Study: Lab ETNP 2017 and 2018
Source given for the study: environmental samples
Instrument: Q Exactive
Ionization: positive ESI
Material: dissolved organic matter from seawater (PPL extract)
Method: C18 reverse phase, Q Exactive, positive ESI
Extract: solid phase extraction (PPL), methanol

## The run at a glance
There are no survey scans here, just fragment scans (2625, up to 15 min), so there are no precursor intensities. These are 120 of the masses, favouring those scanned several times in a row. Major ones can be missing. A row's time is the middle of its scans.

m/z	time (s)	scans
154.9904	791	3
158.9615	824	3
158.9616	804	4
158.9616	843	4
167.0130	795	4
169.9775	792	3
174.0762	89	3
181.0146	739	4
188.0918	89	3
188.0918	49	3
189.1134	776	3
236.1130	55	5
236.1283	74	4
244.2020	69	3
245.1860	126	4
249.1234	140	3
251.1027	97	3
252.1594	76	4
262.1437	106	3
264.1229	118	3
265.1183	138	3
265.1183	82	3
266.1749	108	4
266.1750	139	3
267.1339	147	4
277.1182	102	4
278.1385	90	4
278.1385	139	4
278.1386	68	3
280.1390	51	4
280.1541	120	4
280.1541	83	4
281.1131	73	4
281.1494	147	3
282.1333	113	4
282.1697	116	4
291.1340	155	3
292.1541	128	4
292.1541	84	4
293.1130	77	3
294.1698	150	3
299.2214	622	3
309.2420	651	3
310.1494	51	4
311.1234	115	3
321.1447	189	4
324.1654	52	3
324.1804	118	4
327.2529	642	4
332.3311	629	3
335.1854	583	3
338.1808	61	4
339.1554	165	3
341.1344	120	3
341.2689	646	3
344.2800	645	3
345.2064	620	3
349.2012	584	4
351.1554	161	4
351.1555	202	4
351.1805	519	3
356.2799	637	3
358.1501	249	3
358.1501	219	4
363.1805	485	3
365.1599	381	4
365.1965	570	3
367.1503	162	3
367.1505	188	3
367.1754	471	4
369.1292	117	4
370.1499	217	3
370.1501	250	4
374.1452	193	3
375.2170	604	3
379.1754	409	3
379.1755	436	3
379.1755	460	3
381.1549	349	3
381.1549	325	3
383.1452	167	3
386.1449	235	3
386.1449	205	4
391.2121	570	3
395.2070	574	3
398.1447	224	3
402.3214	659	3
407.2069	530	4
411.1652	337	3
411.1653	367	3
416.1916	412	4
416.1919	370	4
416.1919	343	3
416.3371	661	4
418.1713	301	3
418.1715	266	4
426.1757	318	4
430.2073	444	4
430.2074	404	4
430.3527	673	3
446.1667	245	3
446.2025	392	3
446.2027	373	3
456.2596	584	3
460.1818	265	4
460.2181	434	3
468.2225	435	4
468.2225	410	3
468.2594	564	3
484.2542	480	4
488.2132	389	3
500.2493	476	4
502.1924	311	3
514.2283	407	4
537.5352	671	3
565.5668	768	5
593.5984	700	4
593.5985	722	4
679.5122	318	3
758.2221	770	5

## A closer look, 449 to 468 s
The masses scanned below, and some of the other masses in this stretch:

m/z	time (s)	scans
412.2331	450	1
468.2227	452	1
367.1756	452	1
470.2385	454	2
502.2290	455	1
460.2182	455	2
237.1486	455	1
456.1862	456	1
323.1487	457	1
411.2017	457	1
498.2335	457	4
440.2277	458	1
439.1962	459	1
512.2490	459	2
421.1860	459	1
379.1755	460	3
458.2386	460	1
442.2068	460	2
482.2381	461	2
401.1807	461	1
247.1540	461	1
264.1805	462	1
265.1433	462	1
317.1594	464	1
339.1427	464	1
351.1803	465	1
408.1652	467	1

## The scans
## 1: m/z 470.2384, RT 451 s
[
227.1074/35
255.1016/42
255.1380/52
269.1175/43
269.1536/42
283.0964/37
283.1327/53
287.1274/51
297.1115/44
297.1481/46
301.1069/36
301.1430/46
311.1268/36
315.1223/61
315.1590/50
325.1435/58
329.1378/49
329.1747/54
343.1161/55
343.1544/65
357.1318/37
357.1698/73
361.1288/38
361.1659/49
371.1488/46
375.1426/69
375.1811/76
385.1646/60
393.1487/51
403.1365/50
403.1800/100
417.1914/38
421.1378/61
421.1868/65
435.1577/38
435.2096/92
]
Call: Composition C23H36NO9+; not identified further.

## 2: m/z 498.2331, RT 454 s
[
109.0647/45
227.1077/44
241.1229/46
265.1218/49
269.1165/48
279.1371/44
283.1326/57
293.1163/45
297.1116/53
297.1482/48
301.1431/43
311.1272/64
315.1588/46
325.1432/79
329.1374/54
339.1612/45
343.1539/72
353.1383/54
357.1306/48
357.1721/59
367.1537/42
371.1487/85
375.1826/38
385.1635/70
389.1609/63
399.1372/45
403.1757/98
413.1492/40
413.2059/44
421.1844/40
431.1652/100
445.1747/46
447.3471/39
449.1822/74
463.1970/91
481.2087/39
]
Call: Likely formula C24H32O10 ([M+NH4]+, ion C24H36NO10+).

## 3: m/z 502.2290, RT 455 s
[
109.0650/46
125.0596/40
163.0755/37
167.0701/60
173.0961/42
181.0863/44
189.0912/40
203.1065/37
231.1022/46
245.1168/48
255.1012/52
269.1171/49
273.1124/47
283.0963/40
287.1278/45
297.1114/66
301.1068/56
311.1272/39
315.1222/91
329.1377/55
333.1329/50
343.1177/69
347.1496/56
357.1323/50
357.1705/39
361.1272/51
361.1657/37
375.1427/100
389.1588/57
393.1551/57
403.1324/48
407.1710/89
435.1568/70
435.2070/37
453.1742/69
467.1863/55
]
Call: Likely formula C23H32O11 ([M+NH4]+, ion C23H36NO11+). (p = 0.78).
Peaks:
m/z 453.1742 C22H29O10+
m/z 407.1710 C21H27O8+
m/z 393.1551 C20H25O8+
m/z 389.1588 C21H25O7+
m/z 375.1427 C20H23O7+
m/z 361.1657 C20H25O6+
m/z 357.1705 C21H25O5+
m/z 357.1323 C20H21O6+
m/z 273.1124 C16H17O4+
m/z 269.1171 C17H17O3+
m/z 255.1012 C16H15O3+
m/z 245.1168 C15H17O3+
m/z 231.1022 C14H15O3+
m/z 203.1065 C13H15O2+
m/z 189.0912 C12H13O2+
m/z 181.0863 C10H13O3+
m/z 173.0961 C12H13O+
m/z 167.0701 C9H11O3+
m/z 163.0755 C10H11O2+
m/z 125.0596 C7H9O2+
m/z 109.0650 C7H9O+

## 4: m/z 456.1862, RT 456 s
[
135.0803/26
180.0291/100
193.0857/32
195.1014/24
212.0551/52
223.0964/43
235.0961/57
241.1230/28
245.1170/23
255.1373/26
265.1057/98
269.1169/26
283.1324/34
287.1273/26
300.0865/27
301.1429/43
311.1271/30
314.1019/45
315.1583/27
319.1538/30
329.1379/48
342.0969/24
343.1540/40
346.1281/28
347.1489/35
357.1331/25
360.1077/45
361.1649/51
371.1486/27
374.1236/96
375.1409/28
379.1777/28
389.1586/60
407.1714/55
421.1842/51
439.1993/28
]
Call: Ion formula probably C21H30NO10+. (p = 0.52).
Peaks:
m/z 374.1236 C19H20NO7+
m/z 361.1649 C20H25O6+ loss of CH5NO4
m/z 360.1077 C18H18NO7+
m/z 357.1331 C20H21O6+
m/z 347.1489 C19H23O6+
m/z 346.1281 C18H20NO6+
m/z 343.1540 C20H23O5+
m/z 342.0969 C18H16NO6+
m/z 329.1379 C19H21O5+
m/z 319.1538 C18H23O5+
m/z 315.1583 C19H23O4+
m/z 311.1271 C19H19O4+
m/z 301.1429 C18H21O4+
m/z 287.1273 C17H19O4+
m/z 283.1324 C18H19O3+
m/z 255.1373 C17H19O2+
m/z 245.1170 C15H17O3+
m/z 241.1230 C16H17O2+
m/z 235.0961 C13H15O4+
m/z 223.0964 C12H15O4+
m/z 212.0551 C9H10NO5+
m/z 195.1014 C11H15O3+
m/z 193.0857 C11H13O3+
m/z 180.0291 C8H6NO4+
m/z 135.0803 C9H11O+

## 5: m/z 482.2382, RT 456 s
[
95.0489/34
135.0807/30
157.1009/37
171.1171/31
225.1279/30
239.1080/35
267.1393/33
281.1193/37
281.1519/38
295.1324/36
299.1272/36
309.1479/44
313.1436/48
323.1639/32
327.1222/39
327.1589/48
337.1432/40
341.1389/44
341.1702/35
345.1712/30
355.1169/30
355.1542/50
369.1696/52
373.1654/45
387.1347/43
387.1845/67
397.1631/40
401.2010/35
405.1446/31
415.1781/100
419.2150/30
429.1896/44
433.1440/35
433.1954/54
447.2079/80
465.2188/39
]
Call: Composition C24H36NO9+; not identified further.

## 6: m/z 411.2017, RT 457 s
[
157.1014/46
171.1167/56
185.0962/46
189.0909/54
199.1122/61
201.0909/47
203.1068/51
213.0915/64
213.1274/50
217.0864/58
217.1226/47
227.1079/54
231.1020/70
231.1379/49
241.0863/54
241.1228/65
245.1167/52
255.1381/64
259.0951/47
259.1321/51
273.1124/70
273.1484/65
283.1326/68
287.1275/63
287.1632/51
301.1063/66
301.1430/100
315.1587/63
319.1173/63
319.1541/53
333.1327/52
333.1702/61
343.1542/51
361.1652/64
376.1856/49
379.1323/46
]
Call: Likely formula C21H30O8 ([M+H]+, ion C21H31O8+). (p = 0.72).
Peaks:
m/z 361.1652 C20H25O6+
m/z 343.1542 C20H23O5+
m/z 333.1702 C19H25O5+ loss of C2H6O3
m/z 333.1327 C18H21O6+
m/z 319.1541 C18H23O5+ loss of C3H8O3
m/z 315.1587 C19H23O4+
m/z 301.1430 C18H21O4+
m/z 287.1632 C18H23O3+
m/z 283.1326 C18H19O3+
m/z 273.1484 C17H21O3+
m/z 259.1321 C16H19O3+
m/z 245.1167 C15H17O3+
m/z 231.1379 C15H19O2+
m/z 231.1020 C14H15O3+
m/z 217.1226 C14H17O2+
m/z 217.0864 C13H13O3+
m/z 213.1274 C15H17O+
m/z 213.0915 C14H13O2+
m/z 203.1068 C13H15O2+
m/z 201.0909 C13H13O2+
m/z 199.1122 C14H15O+
m/z 189.0909 C12H13O2+
m/z 185.0962 C13H13O+
m/z 171.1167 C13H15+
m/z 157.1014 C12H13+

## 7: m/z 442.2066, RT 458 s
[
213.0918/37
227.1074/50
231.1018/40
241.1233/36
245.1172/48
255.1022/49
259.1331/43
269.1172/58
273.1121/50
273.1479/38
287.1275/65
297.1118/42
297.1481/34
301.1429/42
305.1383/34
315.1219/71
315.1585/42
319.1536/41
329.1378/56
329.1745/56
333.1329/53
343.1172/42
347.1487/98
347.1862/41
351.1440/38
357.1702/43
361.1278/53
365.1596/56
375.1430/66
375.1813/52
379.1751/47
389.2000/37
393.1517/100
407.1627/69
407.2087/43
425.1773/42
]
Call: Likely formula C21H28O9 ([M+NH4]+, ion C21H32NO9+). (p = 0.96).
Peaks:
m/z 379.1751 C20H27O7+ loss of CH5NO2
m/z 375.1430 C20H23O7+
m/z 365.1596 C19H25O7+ loss of C2H7NO2
m/z 361.1278 C19H21O7+
m/z 351.1440 C18H23O7+ loss of C3H9NO2
m/z 347.1862 C20H27O5+ loss of CH5NO4
m/z 347.1487 C19H23O6+
m/z 343.1172 C19H19O6+
m/z 333.1329 C18H21O6+
m/z 329.1745 C20H25O4+
m/z 329.1378 C19H21O5+
m/z 319.1536 C18H23O5+
m/z 315.1585 C19H23O4+
m/z 315.1219 C18H19O5+
m/z 305.1383 C17H21O5+
m/z 301.1429 C18H21O4+
m/z 297.1481 C19H21O3+
m/z 297.1118 C18H17O4+
m/z 273.1479 C17H21O3+
m/z 259.1331 C16H19O3+
m/z 245.1172 C15H17O3+
m/z 231.1018 C14H15O3+
m/z 227.1074 C15H15O2+
m/z 213.0918 C14H13O2+

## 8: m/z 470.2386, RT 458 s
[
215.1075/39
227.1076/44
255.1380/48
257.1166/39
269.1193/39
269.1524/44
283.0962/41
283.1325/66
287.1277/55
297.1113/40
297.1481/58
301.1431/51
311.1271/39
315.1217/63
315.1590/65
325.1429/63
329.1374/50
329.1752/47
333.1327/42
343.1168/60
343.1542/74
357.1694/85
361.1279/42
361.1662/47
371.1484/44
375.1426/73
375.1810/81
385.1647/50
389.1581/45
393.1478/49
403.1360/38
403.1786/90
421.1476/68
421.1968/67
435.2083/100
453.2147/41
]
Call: Likely formula C23H32O9 ([M+NH4]+, ion C23H36NO9+).

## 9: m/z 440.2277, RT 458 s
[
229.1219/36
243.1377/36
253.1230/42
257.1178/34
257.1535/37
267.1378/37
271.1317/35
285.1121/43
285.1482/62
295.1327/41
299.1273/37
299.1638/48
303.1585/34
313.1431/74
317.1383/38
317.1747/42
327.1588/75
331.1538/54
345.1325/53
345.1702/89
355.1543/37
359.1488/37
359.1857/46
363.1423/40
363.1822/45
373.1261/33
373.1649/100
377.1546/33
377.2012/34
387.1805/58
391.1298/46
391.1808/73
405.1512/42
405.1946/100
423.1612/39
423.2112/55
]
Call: Likely formula C22H30O8 ([M+NH4]+, ion C22H34NO8+). (p = 0.98).
Peaks:
m/z 387.1805 C22H27O6+ loss of 2 H2O + NH3
m/z 373.1649 C21H25O6+
m/z 359.1857 C21H27O5+
m/z 359.1488 C20H23O6+
m/z 355.1543 C21H23O5+
m/z 345.1702 C20H25O5+
m/z 345.1325 C19H21O6+
m/z 331.1538 C19H23O5+
m/z 327.1588 C20H23O4+
m/z 317.1747 C19H25O4+
m/z 313.1431 C19H21O4+
m/z 303.1585 C18H23O4+
m/z 299.1638 C19H23O3+
m/z 295.1327 C19H19O3+
m/z 257.1535 C17H21O2+
m/z 243.1377 C16H19O2+
m/z 229.1219 C15H17O2+

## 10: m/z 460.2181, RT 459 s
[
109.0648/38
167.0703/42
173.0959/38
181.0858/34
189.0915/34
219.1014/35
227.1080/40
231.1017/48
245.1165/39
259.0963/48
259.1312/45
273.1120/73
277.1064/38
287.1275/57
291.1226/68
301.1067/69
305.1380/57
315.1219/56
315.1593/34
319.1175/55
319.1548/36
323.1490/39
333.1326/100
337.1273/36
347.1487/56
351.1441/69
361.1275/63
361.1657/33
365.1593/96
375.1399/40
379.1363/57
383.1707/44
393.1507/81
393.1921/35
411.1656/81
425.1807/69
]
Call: Likely formula C21H30O10 ([M+NH4]+, ion C21H34NO10+). (p = 0.89).
Peaks:
m/z 425.1807 C21H29O9+ loss of H2O + NH3
m/z 411.1656 C20H27O9+
m/z 383.1707 C19H27O8+ loss of C2H7NO2
m/z 365.1593 C19H25O7+
m/z 361.1657 C20H25O6+
m/z 361.1275 C19H21O7+
m/z 351.1441 C18H23O7+
m/z 347.1487 C19H23O6+
m/z 333.1326 C18H21O6+
m/z 323.1490 C17H23O6+
m/z 319.1548 C18H23O5+
m/z 315.1593 C19H23O4+
m/z 315.1219 C18H19O5+
m/z 245.1165 C15H17O3+
m/z 231.1017 C14H15O3+
m/z 219.1014 C13H15O3+
m/z 189.0915 C12H13O2+
m/z 181.0858 C10H13O3+
m/z 173.0959 C12H13O+
m/z 167.0703 C9H11O3+
m/z 109.0648 C7H9O+

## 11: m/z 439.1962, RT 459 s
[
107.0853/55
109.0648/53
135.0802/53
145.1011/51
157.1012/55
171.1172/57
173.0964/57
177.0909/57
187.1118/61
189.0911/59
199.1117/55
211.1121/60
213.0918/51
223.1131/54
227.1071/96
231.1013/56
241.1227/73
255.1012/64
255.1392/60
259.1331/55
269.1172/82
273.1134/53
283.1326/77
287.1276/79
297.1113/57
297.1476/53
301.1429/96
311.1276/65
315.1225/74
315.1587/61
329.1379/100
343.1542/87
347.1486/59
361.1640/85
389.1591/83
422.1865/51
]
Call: Ion formula probably C22H31O9+. (p = 0.90).
Peaks:
m/z 389.1591 C21H25O7+
m/z 361.1640 C20H25O6+ loss of C2H6O3
m/z 347.1486 C19H23O6+ loss of C3H8O3
m/z 343.1542 C20H23O5+
m/z 329.1379 C19H21O5+
m/z 315.1587 C19H23O4+
m/z 311.1276 C19H19O4+
m/z 301.1429 C18H21O4+
m/z 297.1476 C19H21O3+
m/z 287.1276 C17H19O4+
m/z 259.1331 C16H19O3+
m/z 241.1227 C16H17O2+
m/z 231.1013 C14H15O3+
m/z 227.1071 C15H15O2+
m/z 213.0918 C14H13O2+
m/z 211.1121 C15H15O+
m/z 199.1117 C14H15O+
m/z 189.0911 C12H13O2+
m/z 187.1118 C13H15O+
m/z 177.0909 C11H13O2+
m/z 173.0964 C12H13O+
m/z 171.1172 C13H15+
m/z 157.1012 C12H13+
m/z 145.1011 C11H13+
m/z 135.0802 C9H11O+
m/z 109.0648 C7H9O+
m/z 107.0853 C8H11+

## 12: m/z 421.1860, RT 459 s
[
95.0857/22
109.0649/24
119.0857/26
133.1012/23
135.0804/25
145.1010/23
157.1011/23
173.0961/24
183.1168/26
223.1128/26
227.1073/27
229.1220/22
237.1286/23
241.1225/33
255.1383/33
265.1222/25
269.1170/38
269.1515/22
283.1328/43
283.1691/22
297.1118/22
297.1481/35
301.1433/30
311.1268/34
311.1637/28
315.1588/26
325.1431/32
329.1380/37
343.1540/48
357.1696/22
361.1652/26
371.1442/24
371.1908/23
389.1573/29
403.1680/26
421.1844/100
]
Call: Likely formula C22H28O8 ([M+H]+, ion C22H29O8+). (p = 0.87).
Peaks:
m/z 421.1844 C22H29O8+ precursor
m/z 361.1652 C20H25O6+ loss of C2H4O2
m/z 357.1696 C21H25O5+ loss of CH2O2 + H2O
m/z 343.1540 C20H23O5+ loss of C2H6O3
m/z 329.1380 C19H21O5+ loss of C3H8O3
m/z 325.1431 C20H21O4+
m/z 315.1588 C19H23O4+
m/z 311.1637 C20H23O3+
m/z 311.1268 C19H19O4+
m/z 301.1433 C18H21O4+
m/z 297.1481 C19H21O3+
m/z 283.1691 C19H23O2+
m/z 283.1328 C18H19O3+
m/z 269.1170 C17H17O3+
m/z 255.1383 C17H19O2+
m/z 241.1225 C16H17O2+
m/z 229.1220 C15H17O2+
m/z 227.1073 C15H15O2+
m/z 183.1168 C14H15+
m/z 173.0961 C12H13O+
m/z 157.1011 C12H13+
m/z 145.1010 C11H13+
m/z 135.0804 C9H11O+
m/z 133.1012 C10H13+
m/z 119.0857 C9H11+
m/z 109.0649 C7H9O+
m/z 95.0857 C7H11+

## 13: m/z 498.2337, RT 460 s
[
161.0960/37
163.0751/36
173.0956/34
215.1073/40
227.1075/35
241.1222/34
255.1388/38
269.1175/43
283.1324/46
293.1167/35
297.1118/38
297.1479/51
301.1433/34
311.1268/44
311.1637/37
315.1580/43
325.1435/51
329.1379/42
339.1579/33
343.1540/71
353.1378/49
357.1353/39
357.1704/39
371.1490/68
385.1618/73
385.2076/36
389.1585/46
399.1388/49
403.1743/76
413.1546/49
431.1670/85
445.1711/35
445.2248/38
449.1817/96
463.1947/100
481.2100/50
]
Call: Likely formula C24H32O10 ([M+NH4]+, ion C24H36NO10+). (p = 0.84).
Peaks:
m/z 463.1947 C24H31O9+ loss of H2O + NH3
m/z 449.1817 C23H29O9+
m/z 403.1743 C22H27O7+
m/z 389.1585 C21H25O7+
m/z 371.1490 C21H23O6+
m/z 357.1704 C21H25O5+
m/z 353.1378 C21H21O5+
m/z 339.1579 C21H23O4+
m/z 301.1433 C18H21O4+
m/z 269.1175 C17H17O3+
m/z 255.1388 C17H19O2+
m/z 241.1222 C16H17O2+
m/z 227.1075 C15H15O2+
m/z 215.1073 C14H15O2+
m/z 173.0956 C12H13O+
m/z 163.0751 C10H11O2+
m/z 161.0960 C11H13O+

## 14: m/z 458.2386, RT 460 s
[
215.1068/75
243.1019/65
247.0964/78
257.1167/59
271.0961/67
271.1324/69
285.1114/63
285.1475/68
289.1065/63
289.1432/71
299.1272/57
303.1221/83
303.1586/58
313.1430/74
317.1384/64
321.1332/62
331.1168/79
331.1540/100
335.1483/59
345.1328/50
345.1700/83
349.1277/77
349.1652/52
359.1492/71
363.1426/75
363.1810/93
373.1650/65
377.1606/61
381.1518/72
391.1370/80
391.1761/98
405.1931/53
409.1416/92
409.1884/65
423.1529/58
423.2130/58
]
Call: Likely formula C22H32O9 ([M+NH4]+, ion C22H36NO9+).

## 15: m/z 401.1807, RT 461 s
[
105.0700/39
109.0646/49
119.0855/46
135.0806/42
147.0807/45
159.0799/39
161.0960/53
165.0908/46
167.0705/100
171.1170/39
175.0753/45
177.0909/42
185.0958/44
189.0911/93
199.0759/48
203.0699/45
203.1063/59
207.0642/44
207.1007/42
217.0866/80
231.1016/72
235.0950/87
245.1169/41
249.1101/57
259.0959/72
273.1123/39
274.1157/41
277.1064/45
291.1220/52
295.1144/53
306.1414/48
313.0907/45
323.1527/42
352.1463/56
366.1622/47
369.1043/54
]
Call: Ion formula probably C19H29O9+. (p = 0.82).
Peaks:
m/z 291.1220 C16H19O5+
m/z 273.1123 C16H17O4+
m/z 217.0866 C13H13O3+
m/z 207.1007 C12H15O3+
m/z 207.0642 C11H11O4+
m/z 203.1063 C13H15O2+
m/z 203.0699 C12H11O3+
m/z 199.0759 C13H11O2+
m/z 189.0911 C12H13O2+
m/z 185.0958 C13H13O+
m/z 177.0909 C11H13O2+
m/z 175.0753 C11H11O2+
m/z 171.1170 C13H15+
m/z 167.0705 C9H11O3+
m/z 165.0908 C10H13O2+
m/z 161.0960 C11H13O+
m/z 159.0799 C11H11O+
m/z 147.0807 C10H11O+
m/z 135.0806 C9H11O+
m/z 119.0855 C9H11+
m/z 109.0646 C7H9O+
m/z 105.0700 C8H9+

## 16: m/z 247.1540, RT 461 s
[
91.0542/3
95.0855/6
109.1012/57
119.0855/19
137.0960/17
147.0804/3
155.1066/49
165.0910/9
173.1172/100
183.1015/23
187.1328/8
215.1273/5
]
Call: Tentatively dimethyl 2-hydroxydecanedioate, COC(=O)CCCCCCCC(O)C(=O)OC or a related isomer (C12H22O5, [M+H]+). (p = 0.51).
Possible structures for C12H22O5 [M+H]+ (probability):
0.35 dimethyl 2-hydroxydecanedioate, COC(=O)CCCCCCCC(O)C(=O)OC
0.65 something else
Peaks:
m/z 215.1273 C11H19O4+ loss of CH4O
m/z 187.1328 C10H19O3+ loss of C2H4O2
m/z 183.1015 C10H15O3+
m/z 173.1172 C9H17O3+ loss of C3H6O2
m/z 165.0910 C10H13O2+
m/z 155.1066 C9H15O2+ loss of C3H8O3
m/z 137.0960 C9H13O+
m/z 119.0855 C9H11+
m/z 109.1012 C8H13+
m/z 95.0855 C7H11+

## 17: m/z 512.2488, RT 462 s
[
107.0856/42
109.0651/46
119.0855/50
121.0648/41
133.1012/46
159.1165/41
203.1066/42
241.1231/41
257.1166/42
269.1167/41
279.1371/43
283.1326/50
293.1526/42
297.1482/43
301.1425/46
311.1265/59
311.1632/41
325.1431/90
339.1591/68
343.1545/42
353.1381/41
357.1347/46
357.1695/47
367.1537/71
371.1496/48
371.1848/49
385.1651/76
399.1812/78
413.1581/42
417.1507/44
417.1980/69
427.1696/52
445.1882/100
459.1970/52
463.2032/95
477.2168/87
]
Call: Composition C25H38NO10+; not identified further. (p = 1.00).
Peaks:
m/z 417.1980 C19H31NO9+•
m/z 413.1581 C23H25O7+
m/z 399.1812 C23H27O6+
m/z 385.1651 C22H25O6+
m/z 371.1848 C22H27O5+
m/z 367.1537 C22H23O5+
m/z 301.1425 C18H21O4+
m/z 279.1371 C19H19O2+
m/z 269.1167 C17H17O3+
m/z 257.1166 C16H17O3+
m/z 241.1231 C16H17O2+
m/z 203.1066 C13H15O2+
m/z 159.1165 C12H15+
m/z 133.1012 C10H13+
m/z 121.0648 C8H9O+
m/z 119.0855 C9H11+
m/z 109.0651 C7H9O+
m/z 107.0856 C8H11+

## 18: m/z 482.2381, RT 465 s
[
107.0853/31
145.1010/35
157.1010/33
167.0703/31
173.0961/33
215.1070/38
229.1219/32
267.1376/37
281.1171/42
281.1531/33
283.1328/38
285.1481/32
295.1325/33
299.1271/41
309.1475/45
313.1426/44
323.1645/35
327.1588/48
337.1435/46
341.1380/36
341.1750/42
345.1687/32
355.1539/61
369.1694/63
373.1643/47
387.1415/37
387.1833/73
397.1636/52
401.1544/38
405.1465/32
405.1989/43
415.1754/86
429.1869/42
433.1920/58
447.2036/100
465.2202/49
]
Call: Composition C24H36NO9+; not identified further.

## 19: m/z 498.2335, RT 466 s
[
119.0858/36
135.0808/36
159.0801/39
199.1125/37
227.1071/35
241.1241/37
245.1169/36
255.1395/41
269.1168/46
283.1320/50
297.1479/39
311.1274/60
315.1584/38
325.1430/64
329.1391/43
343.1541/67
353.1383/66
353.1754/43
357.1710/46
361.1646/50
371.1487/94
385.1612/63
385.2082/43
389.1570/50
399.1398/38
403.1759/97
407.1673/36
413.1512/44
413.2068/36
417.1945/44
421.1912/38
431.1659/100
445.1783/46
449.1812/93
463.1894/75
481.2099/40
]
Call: Composition C24H36NO10+; not identified further.

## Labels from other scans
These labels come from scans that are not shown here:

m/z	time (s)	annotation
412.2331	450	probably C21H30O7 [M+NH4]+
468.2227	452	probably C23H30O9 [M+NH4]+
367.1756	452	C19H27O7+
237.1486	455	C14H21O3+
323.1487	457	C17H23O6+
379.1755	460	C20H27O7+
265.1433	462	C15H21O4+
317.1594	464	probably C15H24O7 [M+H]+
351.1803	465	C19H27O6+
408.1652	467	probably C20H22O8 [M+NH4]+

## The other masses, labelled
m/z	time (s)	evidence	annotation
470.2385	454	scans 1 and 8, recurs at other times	probably C23H32O9 [M+NH4]+ (perhaps background, or a peak's tail)
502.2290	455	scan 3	probably C23H32O11 [M+NH4]+
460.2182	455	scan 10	probably C21H30O10 [M+NH4]+
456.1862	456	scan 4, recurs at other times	tentatively C21H30NO10+ (perhaps background, or a peak's tail)
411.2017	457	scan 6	probably C21H30O8 [M+H]+
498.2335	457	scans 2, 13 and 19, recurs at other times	probably C24H32O10 [M+NH4]+ (perhaps background, or a peak's tail)
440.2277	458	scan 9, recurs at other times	probably C22H30O8 [M+NH4]+ (perhaps background, or a peak's tail)
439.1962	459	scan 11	tentatively C22H31O9+
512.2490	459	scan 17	C25H38NO10+
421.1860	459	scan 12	probably C22H28O8 [M+H]+
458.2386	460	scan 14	probably C22H32O9 [M+NH4]+
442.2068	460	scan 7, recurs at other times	probably C21H28O9 [M+NH4]+ (perhaps background, or a peak's tail)
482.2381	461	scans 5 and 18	probably C24H36NO9+
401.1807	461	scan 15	tentatively C19H29O9+
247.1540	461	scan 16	tentatively dimethyl 2-hydroxydecanedioate or an isomer, C12H22O5 [M+H]+
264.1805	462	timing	probably [M+NH4]+ of the molecule that gives 247.1540 (tentatively dimethyl 2-hydroxydecanedioate or an isomer)
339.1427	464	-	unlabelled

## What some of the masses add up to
- At 461 s, 2 masses probably come from one molecule, tentatively dimethyl 2-hydroxydecanedioate or an isomer (C12H22O5): 247.1540 [M+H]+ and 264.1805 [M+NH4]+.